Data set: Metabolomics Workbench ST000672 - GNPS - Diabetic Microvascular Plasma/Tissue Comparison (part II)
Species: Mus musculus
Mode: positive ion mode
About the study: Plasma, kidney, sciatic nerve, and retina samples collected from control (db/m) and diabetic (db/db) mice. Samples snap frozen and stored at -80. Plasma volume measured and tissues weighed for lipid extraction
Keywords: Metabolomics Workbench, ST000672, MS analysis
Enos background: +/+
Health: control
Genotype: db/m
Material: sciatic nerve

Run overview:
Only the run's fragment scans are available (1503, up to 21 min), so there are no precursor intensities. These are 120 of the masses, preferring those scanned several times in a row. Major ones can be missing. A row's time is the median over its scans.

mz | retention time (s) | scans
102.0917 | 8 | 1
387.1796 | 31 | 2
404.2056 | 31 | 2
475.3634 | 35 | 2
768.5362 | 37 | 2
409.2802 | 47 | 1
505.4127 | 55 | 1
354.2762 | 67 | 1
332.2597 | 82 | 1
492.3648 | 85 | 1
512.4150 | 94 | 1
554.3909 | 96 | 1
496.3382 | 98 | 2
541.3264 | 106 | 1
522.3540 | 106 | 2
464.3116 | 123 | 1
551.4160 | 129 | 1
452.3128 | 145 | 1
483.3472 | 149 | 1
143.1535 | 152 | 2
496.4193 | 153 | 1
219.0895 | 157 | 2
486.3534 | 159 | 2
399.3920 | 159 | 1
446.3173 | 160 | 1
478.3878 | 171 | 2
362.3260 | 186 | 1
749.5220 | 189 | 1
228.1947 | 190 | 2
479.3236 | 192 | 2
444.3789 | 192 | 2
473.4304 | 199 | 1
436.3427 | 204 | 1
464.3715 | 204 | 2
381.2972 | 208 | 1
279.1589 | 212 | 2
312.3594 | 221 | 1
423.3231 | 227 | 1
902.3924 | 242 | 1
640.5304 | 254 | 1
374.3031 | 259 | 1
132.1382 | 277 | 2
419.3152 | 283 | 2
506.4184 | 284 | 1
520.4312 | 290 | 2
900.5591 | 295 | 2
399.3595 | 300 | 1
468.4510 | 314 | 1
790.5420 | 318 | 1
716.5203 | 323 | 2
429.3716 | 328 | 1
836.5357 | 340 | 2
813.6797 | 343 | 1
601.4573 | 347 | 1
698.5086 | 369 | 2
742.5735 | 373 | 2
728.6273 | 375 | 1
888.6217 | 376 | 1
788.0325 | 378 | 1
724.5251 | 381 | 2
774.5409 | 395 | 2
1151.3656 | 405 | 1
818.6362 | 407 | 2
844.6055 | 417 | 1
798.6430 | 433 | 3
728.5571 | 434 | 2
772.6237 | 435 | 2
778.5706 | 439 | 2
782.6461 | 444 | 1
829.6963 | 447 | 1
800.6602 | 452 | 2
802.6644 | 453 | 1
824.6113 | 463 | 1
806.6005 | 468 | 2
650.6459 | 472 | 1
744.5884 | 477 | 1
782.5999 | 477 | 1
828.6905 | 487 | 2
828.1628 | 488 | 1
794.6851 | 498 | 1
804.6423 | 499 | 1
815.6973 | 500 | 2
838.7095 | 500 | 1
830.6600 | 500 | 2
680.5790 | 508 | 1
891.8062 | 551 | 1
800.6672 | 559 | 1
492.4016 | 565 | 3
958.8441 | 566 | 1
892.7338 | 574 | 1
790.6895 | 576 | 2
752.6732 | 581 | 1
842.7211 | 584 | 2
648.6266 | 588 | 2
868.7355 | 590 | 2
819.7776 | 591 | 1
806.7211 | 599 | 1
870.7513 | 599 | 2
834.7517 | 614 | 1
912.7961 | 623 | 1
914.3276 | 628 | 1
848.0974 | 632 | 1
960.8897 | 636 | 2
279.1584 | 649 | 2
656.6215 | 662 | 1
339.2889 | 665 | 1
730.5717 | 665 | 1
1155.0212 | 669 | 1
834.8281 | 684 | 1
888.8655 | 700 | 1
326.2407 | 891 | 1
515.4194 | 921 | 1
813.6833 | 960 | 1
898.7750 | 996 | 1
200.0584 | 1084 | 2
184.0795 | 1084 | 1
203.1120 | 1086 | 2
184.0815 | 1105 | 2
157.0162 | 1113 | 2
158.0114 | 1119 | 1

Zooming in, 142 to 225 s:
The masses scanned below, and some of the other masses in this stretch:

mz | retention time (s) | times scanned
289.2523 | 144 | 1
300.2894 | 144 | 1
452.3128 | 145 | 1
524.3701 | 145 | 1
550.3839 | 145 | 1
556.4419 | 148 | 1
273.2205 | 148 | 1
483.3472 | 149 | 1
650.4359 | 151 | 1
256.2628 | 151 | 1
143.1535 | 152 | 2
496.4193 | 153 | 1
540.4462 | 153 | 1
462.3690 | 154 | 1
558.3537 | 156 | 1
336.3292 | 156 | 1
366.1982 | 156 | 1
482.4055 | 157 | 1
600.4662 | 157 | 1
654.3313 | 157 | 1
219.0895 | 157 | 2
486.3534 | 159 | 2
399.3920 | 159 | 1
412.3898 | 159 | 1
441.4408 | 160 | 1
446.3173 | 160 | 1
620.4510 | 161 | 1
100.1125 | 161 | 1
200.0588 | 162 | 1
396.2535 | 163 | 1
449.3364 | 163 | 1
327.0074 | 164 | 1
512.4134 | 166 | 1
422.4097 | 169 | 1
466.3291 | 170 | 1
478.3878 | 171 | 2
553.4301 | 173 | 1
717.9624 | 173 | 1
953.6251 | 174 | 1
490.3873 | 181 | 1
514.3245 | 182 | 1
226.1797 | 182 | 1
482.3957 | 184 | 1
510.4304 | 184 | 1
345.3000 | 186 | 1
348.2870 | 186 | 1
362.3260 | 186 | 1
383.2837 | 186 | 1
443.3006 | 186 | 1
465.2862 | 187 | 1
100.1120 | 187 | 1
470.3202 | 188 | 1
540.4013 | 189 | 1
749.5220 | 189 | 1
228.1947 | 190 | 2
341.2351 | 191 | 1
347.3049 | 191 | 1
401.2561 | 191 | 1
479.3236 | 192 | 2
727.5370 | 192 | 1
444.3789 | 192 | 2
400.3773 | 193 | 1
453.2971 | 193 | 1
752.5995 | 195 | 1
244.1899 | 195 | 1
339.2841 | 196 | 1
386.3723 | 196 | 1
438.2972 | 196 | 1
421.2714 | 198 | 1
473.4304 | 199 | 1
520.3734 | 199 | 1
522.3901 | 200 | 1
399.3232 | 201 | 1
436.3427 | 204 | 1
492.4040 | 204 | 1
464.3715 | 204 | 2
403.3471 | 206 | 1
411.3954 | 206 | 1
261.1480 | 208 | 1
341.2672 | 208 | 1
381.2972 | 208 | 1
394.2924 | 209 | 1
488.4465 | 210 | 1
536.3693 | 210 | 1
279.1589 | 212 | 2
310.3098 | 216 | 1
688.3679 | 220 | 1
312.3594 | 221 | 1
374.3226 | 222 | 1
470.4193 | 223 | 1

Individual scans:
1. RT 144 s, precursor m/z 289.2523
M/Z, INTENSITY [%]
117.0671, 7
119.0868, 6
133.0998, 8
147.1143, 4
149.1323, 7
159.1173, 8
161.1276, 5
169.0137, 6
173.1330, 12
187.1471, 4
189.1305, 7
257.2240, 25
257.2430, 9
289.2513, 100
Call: The ion is C20H33O+.

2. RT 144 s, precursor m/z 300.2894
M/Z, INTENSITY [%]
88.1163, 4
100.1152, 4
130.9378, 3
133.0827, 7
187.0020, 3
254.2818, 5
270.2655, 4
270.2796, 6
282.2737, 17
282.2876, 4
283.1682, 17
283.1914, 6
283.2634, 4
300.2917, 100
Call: Ion formula probably C18H38NO2+.

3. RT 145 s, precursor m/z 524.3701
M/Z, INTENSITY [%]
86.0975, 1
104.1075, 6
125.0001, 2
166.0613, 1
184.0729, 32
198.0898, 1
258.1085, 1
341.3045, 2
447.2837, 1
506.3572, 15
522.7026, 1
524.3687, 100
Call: LPC 18:0, C26H54NO7P, [M+H]+; lysophosphatidylcholine by its class-specific fragments. The spectrum gives chain length, not branching or attachment site.
Annotated peaks: 524.3687 C26H55NO7P+ precursor; 506.3572 C26H53NO6P+ (H2O lost); 341.3045 C21H41O3+ (C5H14NO4P lost); 184.0729 C5H15NO4P+; 125.0001 C2H6O4P+; 104.1075 C5H14NO+; 86.0975 C5H12N+

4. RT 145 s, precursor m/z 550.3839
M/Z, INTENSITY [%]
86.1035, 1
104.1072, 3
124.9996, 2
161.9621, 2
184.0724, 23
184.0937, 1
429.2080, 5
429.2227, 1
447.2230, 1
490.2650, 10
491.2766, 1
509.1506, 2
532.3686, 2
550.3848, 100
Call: Lipid: LPC 20:1 (C28H56NO7P, [M+H]+).
Annotated peaks: 550.3848 C28H57NO7P+ precursor; 184.0724 C5H15NO4P+; 124.9996 C2H6O4P+; 104.1072 C5H14NO+

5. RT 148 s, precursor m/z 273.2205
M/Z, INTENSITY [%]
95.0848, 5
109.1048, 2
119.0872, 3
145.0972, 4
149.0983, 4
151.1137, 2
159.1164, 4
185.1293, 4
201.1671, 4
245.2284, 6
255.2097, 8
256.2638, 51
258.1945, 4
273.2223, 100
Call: Ion formula probably C19H29O+.

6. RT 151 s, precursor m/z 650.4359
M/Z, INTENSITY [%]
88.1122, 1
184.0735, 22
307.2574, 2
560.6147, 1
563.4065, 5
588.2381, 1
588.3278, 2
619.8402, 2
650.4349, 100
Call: Likely the lipid PC 25:1;O (C33H64NO9P, [M+H]+). Estimated probability 0.81.
Annotated peaks: 650.4349 C33H65NO9P+ precursor; 563.4065 C30H60O7P+ (C3H5NO2 lost); 184.0735 C5H15NO4P+; 88.1122 C5H14N+

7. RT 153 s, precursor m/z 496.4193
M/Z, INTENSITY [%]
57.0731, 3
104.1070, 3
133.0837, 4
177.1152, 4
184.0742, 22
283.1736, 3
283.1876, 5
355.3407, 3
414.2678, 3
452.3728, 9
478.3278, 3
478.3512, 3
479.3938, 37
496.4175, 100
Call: Mass differences fit NH3 to 479.3938. Fragments with one fitting formula: 104.1070 C5H14NO+.

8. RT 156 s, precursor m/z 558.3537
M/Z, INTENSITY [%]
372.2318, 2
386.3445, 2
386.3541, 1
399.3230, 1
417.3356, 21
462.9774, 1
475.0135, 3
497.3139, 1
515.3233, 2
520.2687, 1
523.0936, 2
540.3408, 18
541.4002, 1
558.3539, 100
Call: lysophosphatidylethanolamine; LPE 24:4; C29H52NO7P; [M+H]+.
Annotated peaks: 558.3539 C29H53NO7P+ precursor; 417.3356 C27H45O3+ (C2H8NO4P lost); 399.3230 C27H43O2+; 372.2318 C19H35NO4P+ (C10H18O3 lost)

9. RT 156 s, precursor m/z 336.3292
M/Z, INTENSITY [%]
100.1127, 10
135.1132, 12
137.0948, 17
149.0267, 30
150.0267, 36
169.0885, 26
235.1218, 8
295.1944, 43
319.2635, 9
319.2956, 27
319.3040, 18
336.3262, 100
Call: Mass differences fit NH3 to 319.3040. Fragments with one fitting formula: 100.1127 C6H14N+.

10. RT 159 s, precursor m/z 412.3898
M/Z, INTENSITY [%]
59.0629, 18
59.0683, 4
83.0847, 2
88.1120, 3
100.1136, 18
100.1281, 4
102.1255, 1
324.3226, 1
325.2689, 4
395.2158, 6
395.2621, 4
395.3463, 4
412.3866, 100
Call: Fragments with one fitting formula: 88.1120 C5H14N+, 83.0847 C6H11+.

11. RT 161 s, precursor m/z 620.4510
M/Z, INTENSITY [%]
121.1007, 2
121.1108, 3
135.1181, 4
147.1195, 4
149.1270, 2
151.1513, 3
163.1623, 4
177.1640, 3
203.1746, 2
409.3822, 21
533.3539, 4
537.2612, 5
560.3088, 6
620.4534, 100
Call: Ion formula probably C36H62NO7+.

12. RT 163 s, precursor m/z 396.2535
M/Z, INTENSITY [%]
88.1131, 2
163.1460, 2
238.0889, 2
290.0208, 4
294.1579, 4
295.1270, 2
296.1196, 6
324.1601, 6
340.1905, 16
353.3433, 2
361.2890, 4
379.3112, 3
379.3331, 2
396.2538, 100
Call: Ion formula probably C25H34NO3+. A better scan would help confirm this.

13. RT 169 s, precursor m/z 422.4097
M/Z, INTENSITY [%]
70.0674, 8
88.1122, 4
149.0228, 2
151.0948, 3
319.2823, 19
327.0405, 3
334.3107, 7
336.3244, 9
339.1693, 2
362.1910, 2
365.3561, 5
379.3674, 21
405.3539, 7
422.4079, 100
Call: Fragments with one fitting formula: 88.1122 C5H14N+.

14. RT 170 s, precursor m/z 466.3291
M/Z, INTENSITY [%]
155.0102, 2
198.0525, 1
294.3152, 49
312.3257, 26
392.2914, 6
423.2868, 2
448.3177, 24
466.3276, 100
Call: The ion is C23H49NO6P+. Estimated probability 1.00. Class: Glycerophospholipids.
Annotated peaks: 466.3276 C23H49NO6P+ precursor; 448.3177 C23H47NO5P+ (H2O lost); 423.2868 C21H44O6P+ (C2H5N lost); 392.2914 C20H43NO4P+ (C3H6O2 lost); 312.3257 C20H42NO+ (C3H7O5P lost); 294.3152 C20H40N+ (C3H9O6P lost)

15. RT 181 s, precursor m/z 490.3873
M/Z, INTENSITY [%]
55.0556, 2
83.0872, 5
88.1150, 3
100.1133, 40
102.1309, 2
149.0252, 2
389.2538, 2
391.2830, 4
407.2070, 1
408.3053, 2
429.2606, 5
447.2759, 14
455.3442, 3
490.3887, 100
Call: The ion is C30H52NO4+. A better scan would help confirm this.

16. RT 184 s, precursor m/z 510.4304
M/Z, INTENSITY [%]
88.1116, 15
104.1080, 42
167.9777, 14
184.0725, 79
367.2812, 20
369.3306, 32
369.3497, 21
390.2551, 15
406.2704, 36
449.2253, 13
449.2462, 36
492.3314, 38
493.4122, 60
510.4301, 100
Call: Fragments with one fitting formula: 104.1080 C5H14NO+, 88.1116 C5H14N+. Commonly read as 104.1080 (choline), though other structures fit.

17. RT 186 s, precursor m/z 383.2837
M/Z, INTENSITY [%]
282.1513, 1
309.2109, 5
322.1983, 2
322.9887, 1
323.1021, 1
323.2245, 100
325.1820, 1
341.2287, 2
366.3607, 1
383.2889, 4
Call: Ranked ion formulas (unconfirmed): C20H39N4OS+, score 0.11.

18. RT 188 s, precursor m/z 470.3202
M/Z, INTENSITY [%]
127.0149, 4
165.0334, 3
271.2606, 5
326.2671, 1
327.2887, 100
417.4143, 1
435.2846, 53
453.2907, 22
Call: C22H49NO7P+; most likely C22H45O7P as [M+NH4]+. No structure assigned. Estimated probability 0.81. Class: Glycerophospholipids.
Annotated peaks: 435.2846 C22H44O6P+ (H2O + NH3 lost); 327.2887 C20H39O3+
Possible structures for C22H45O7P [M+NH4]+ (probability): CCCCCCCCCCCCCCCCC(=O)OCC(O)COP(=O)(OC)OC (in silico): 14%; CCCCCCCCCCCCCCCCC(=O)OCC(O)COP(=O)(O)OCC (in silico): 5%; none of these: 81%

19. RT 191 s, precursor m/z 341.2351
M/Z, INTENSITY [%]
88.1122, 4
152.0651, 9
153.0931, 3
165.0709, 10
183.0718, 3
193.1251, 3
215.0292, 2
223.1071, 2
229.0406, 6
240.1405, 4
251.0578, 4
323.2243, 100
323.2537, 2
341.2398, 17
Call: Reads as calcium adduct ion (CaC18H37O3+). Estimated probability 0.53.

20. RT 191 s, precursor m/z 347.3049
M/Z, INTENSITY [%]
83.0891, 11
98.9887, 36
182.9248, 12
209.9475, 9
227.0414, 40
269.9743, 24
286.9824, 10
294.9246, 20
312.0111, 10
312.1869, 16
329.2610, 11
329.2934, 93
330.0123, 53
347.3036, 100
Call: Ion formula probably C20H44O2P+. A better scan would help confirm this.

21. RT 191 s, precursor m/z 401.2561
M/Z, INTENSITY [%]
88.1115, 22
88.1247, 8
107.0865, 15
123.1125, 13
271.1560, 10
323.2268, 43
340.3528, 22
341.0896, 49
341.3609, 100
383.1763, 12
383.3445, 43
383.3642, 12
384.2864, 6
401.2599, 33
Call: Fragments with one fitting formula: 107.0865 C8H11+, 88.1115 C5H14N+.

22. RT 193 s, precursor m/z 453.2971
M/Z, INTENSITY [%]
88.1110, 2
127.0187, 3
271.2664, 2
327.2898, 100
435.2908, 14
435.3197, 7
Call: Appears at about the same time as scan 18, and together they fit one molecule, C22H45O7P, as [M+NH4]+ there and [M+H]+ here. So this ion is probably C22H46O7P+.
Annotated peaks: 327.2898 C20H39O3+ (C2H7O4P lost)
Possible structures for C22H45O7P [M+H]+ (probability): CCCCCCCCCCCCCCCCC(=O)OCC(O)COP(=O)(O)OCC (in silico): 5%; CCCCCCCCCCCCCCCCC(=O)OCC(O)COP(=O)(OC)OC (in silico): 5%; none of these: 90%

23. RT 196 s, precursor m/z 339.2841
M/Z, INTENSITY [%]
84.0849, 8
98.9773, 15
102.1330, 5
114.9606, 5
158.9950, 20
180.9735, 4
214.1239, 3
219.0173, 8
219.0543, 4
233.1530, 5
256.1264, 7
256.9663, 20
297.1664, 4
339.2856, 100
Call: Ion formula probably C19H40NaO3+. Another ion of the same compound would help confirm this.

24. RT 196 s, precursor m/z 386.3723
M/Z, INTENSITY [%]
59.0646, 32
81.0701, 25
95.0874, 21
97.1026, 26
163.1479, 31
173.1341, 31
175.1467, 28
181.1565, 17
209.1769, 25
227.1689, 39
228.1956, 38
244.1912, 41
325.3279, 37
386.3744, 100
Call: Fragments with one fitting formula: 163.1479 C12H19+, 81.0701 C6H9+.

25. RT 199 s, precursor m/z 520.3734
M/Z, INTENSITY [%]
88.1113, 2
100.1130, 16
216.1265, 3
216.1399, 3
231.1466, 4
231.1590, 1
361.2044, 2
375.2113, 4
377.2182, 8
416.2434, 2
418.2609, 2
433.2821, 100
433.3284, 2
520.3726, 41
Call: Fragments with one fitting formula: 100.1130 C6H14N+. Ranked ion formulas (unconfirmed): C29H50N3O5+, score 0.09.

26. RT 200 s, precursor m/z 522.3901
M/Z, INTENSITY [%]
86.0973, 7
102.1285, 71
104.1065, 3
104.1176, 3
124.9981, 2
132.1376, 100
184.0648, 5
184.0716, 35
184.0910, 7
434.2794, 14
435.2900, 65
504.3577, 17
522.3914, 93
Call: Ion formula probably C27H57NO6P+. Estimated probability 0.78. Class: Glycerophospholipids.
Annotated peaks: 522.3914 C27H57NO6P+ precursor; 132.1376 C7H18NO+; 102.1285 C6H16N+; 86.0973 C5H12N+

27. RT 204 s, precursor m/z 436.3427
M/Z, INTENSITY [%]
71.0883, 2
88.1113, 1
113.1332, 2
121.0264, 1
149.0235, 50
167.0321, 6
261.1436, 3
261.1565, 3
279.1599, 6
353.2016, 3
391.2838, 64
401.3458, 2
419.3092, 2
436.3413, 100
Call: C26H46NO4+; most likely C26H42O4 as [M+NH4]+. No structure assigned. Estimated probability 0.94. Class: Benzene and substituted derivatives.
Annotated peaks: 436.3413 C26H46NO4+ precursor; 391.2838 C24H39O4+ (C2H7N lost); 279.1599 C16H23O4+ (C10H23N lost); 149.0235 C8H5O3+

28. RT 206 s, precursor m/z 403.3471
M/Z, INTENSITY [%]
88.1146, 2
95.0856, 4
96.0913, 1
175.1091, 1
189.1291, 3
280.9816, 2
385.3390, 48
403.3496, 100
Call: Mass differences fit H2O to 385.3390. Fragments with one fitting formula: 95.0856 C7H11+.

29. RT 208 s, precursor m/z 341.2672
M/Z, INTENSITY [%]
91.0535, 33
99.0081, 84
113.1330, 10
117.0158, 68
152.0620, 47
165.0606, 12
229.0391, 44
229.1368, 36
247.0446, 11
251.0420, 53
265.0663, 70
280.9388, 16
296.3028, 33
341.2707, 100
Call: Ion formula probably C20H37O4+. The call may need more than this one scan.

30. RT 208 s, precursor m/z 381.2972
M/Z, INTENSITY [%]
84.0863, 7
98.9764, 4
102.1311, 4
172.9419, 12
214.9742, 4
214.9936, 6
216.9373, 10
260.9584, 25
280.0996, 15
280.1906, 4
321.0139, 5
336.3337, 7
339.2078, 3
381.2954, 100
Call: The ion is C21H42NaO4+. Another ion of the same compound would help confirm this.

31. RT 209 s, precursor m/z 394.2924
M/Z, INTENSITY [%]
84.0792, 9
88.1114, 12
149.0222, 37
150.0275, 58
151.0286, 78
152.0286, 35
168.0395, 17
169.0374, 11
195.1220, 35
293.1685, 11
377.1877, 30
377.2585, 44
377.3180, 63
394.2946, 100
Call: Fragments with one fitting formula: 168.0395 C6H6N3O3+, 88.1114 C5H14N+.

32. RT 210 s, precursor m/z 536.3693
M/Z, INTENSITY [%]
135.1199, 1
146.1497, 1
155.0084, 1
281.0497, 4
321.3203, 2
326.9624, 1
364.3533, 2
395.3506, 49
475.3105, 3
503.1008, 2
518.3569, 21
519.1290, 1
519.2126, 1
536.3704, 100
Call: Level 3: LPE 22:1 | C27H54NO7P | [M+H]+.
Annotated peaks: 536.3704 C27H55NO7P+ precursor; 518.3569 C27H53NO6P+ (H2O lost); 395.3506 C25H47O3+ (C2H8NO4P lost)

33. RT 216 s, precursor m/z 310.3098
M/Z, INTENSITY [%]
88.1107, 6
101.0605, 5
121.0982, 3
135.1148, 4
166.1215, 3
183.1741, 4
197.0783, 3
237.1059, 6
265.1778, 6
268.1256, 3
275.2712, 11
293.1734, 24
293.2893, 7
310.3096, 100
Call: Ion formula probably C20H40NO+.

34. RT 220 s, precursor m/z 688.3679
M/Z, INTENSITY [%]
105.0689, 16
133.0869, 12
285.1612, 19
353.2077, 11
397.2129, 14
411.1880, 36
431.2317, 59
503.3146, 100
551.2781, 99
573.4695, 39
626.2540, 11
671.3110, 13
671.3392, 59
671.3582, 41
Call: Fragments with one fitting formula: 133.0869 C6H13O3+. Ranked ion formulas (unconfirmed): C32H59NNaO11S+, score 0.14; C43H50N3O5+, score 0.09.

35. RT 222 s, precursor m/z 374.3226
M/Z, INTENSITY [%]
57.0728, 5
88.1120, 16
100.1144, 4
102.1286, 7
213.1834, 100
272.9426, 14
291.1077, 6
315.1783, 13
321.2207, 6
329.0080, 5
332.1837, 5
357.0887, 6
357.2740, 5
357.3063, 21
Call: Fragments with one fitting formula: 102.1286 C6H16N+, 88.1120 C5H14N+.

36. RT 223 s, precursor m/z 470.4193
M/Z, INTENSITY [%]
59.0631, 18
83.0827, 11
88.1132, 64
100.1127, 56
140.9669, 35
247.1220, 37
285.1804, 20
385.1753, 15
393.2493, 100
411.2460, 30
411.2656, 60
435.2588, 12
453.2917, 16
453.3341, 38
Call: Ion formula probably C28H56NO4+.

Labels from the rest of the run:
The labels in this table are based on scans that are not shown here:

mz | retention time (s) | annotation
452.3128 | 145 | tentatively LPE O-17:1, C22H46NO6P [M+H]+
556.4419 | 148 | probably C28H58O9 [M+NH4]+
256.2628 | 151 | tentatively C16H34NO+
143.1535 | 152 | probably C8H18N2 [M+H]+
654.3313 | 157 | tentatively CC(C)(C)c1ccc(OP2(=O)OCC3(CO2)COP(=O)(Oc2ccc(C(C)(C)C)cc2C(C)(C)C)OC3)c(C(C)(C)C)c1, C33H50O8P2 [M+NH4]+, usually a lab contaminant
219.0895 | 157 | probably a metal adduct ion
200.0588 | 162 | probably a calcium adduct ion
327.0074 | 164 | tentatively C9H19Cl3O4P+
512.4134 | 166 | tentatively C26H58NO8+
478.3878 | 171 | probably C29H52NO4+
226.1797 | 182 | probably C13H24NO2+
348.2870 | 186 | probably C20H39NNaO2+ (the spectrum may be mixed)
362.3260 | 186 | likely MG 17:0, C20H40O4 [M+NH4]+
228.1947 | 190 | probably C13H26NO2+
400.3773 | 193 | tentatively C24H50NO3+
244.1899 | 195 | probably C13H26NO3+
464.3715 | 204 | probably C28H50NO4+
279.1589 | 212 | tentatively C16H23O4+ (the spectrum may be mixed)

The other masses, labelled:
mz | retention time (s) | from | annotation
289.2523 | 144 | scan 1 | probably C20H33O+
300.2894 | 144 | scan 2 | tentatively C18H38NO2+
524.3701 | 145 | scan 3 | LPC 18:0, C26H54NO7P [M+H]+
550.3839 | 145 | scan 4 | LPC 20:1, C28H56NO7P [M+H]+
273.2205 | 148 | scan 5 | tentatively C19H29O+
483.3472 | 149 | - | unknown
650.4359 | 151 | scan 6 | likely PC 25:1;O, C33H64NO9P [M+H]+
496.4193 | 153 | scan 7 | unknown
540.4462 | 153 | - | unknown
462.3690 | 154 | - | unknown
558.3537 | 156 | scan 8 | LPE 24:4, C29H52NO7P [M+H]+
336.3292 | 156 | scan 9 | unknown
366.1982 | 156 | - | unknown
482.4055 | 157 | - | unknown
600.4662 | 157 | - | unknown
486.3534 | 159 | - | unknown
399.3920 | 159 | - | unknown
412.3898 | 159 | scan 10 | unknown
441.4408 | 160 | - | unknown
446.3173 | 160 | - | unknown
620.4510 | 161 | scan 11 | tentatively C36H62NO7+
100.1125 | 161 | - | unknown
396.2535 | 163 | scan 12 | tentatively C25H34NO3+
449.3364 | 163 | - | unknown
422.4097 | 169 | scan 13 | unknown
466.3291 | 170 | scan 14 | C23H49NO6P+
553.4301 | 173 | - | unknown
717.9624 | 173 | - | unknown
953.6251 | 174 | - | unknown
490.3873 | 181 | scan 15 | probably C30H52NO4+
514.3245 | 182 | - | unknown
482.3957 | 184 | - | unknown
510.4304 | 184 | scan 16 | unknown
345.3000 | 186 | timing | probably [M+H]+ of the molecule that gives 362.3260 (likely MG 17:0)
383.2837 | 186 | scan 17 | unknown
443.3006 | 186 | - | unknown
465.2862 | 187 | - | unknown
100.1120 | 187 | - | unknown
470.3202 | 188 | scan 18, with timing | probably [M+NH4]+ of the molecule that gives 453.2971 (C22H45O7P)
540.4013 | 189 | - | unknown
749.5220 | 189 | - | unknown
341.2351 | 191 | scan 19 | probably a calcium adduct ion
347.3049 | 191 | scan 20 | tentatively C20H44O2P+
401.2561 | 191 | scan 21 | unknown
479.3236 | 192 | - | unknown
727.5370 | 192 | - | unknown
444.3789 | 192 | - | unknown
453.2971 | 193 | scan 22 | probably C22H45O7P [M+H]+
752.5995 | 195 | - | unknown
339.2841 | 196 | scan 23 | tentatively C19H40NaO3+
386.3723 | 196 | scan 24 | unknown
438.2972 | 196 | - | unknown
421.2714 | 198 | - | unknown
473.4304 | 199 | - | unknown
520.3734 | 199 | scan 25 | unknown
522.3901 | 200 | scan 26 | tentatively C27H57NO6P+
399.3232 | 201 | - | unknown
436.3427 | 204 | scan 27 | probably C26H42O4 [M+NH4]+
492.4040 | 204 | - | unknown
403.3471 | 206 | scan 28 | unknown
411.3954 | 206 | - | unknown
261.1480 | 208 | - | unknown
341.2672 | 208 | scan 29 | tentatively C20H37O4+
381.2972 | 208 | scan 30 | probably C21H42NaO4+
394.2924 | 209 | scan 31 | unknown
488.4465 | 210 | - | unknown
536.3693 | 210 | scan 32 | LPE 22:1, C27H54NO7P [M+H]+
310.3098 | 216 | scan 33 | tentatively C20H40NO+
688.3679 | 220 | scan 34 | unknown
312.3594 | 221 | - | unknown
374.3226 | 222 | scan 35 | unknown
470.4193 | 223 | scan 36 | tentatively C28H56NO4+

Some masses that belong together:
- At 186 s, 2 masses probably come from one molecule, likely MG 17:0 (C20H40O4): 362.3260 [M+NH4]+ and 345.3000 [M+H]+.
- At 193 s, 2 masses probably come from one molecule, C22H45O7P: 453.2971 [M+H]+ and 470.3202 [M+NH4]+.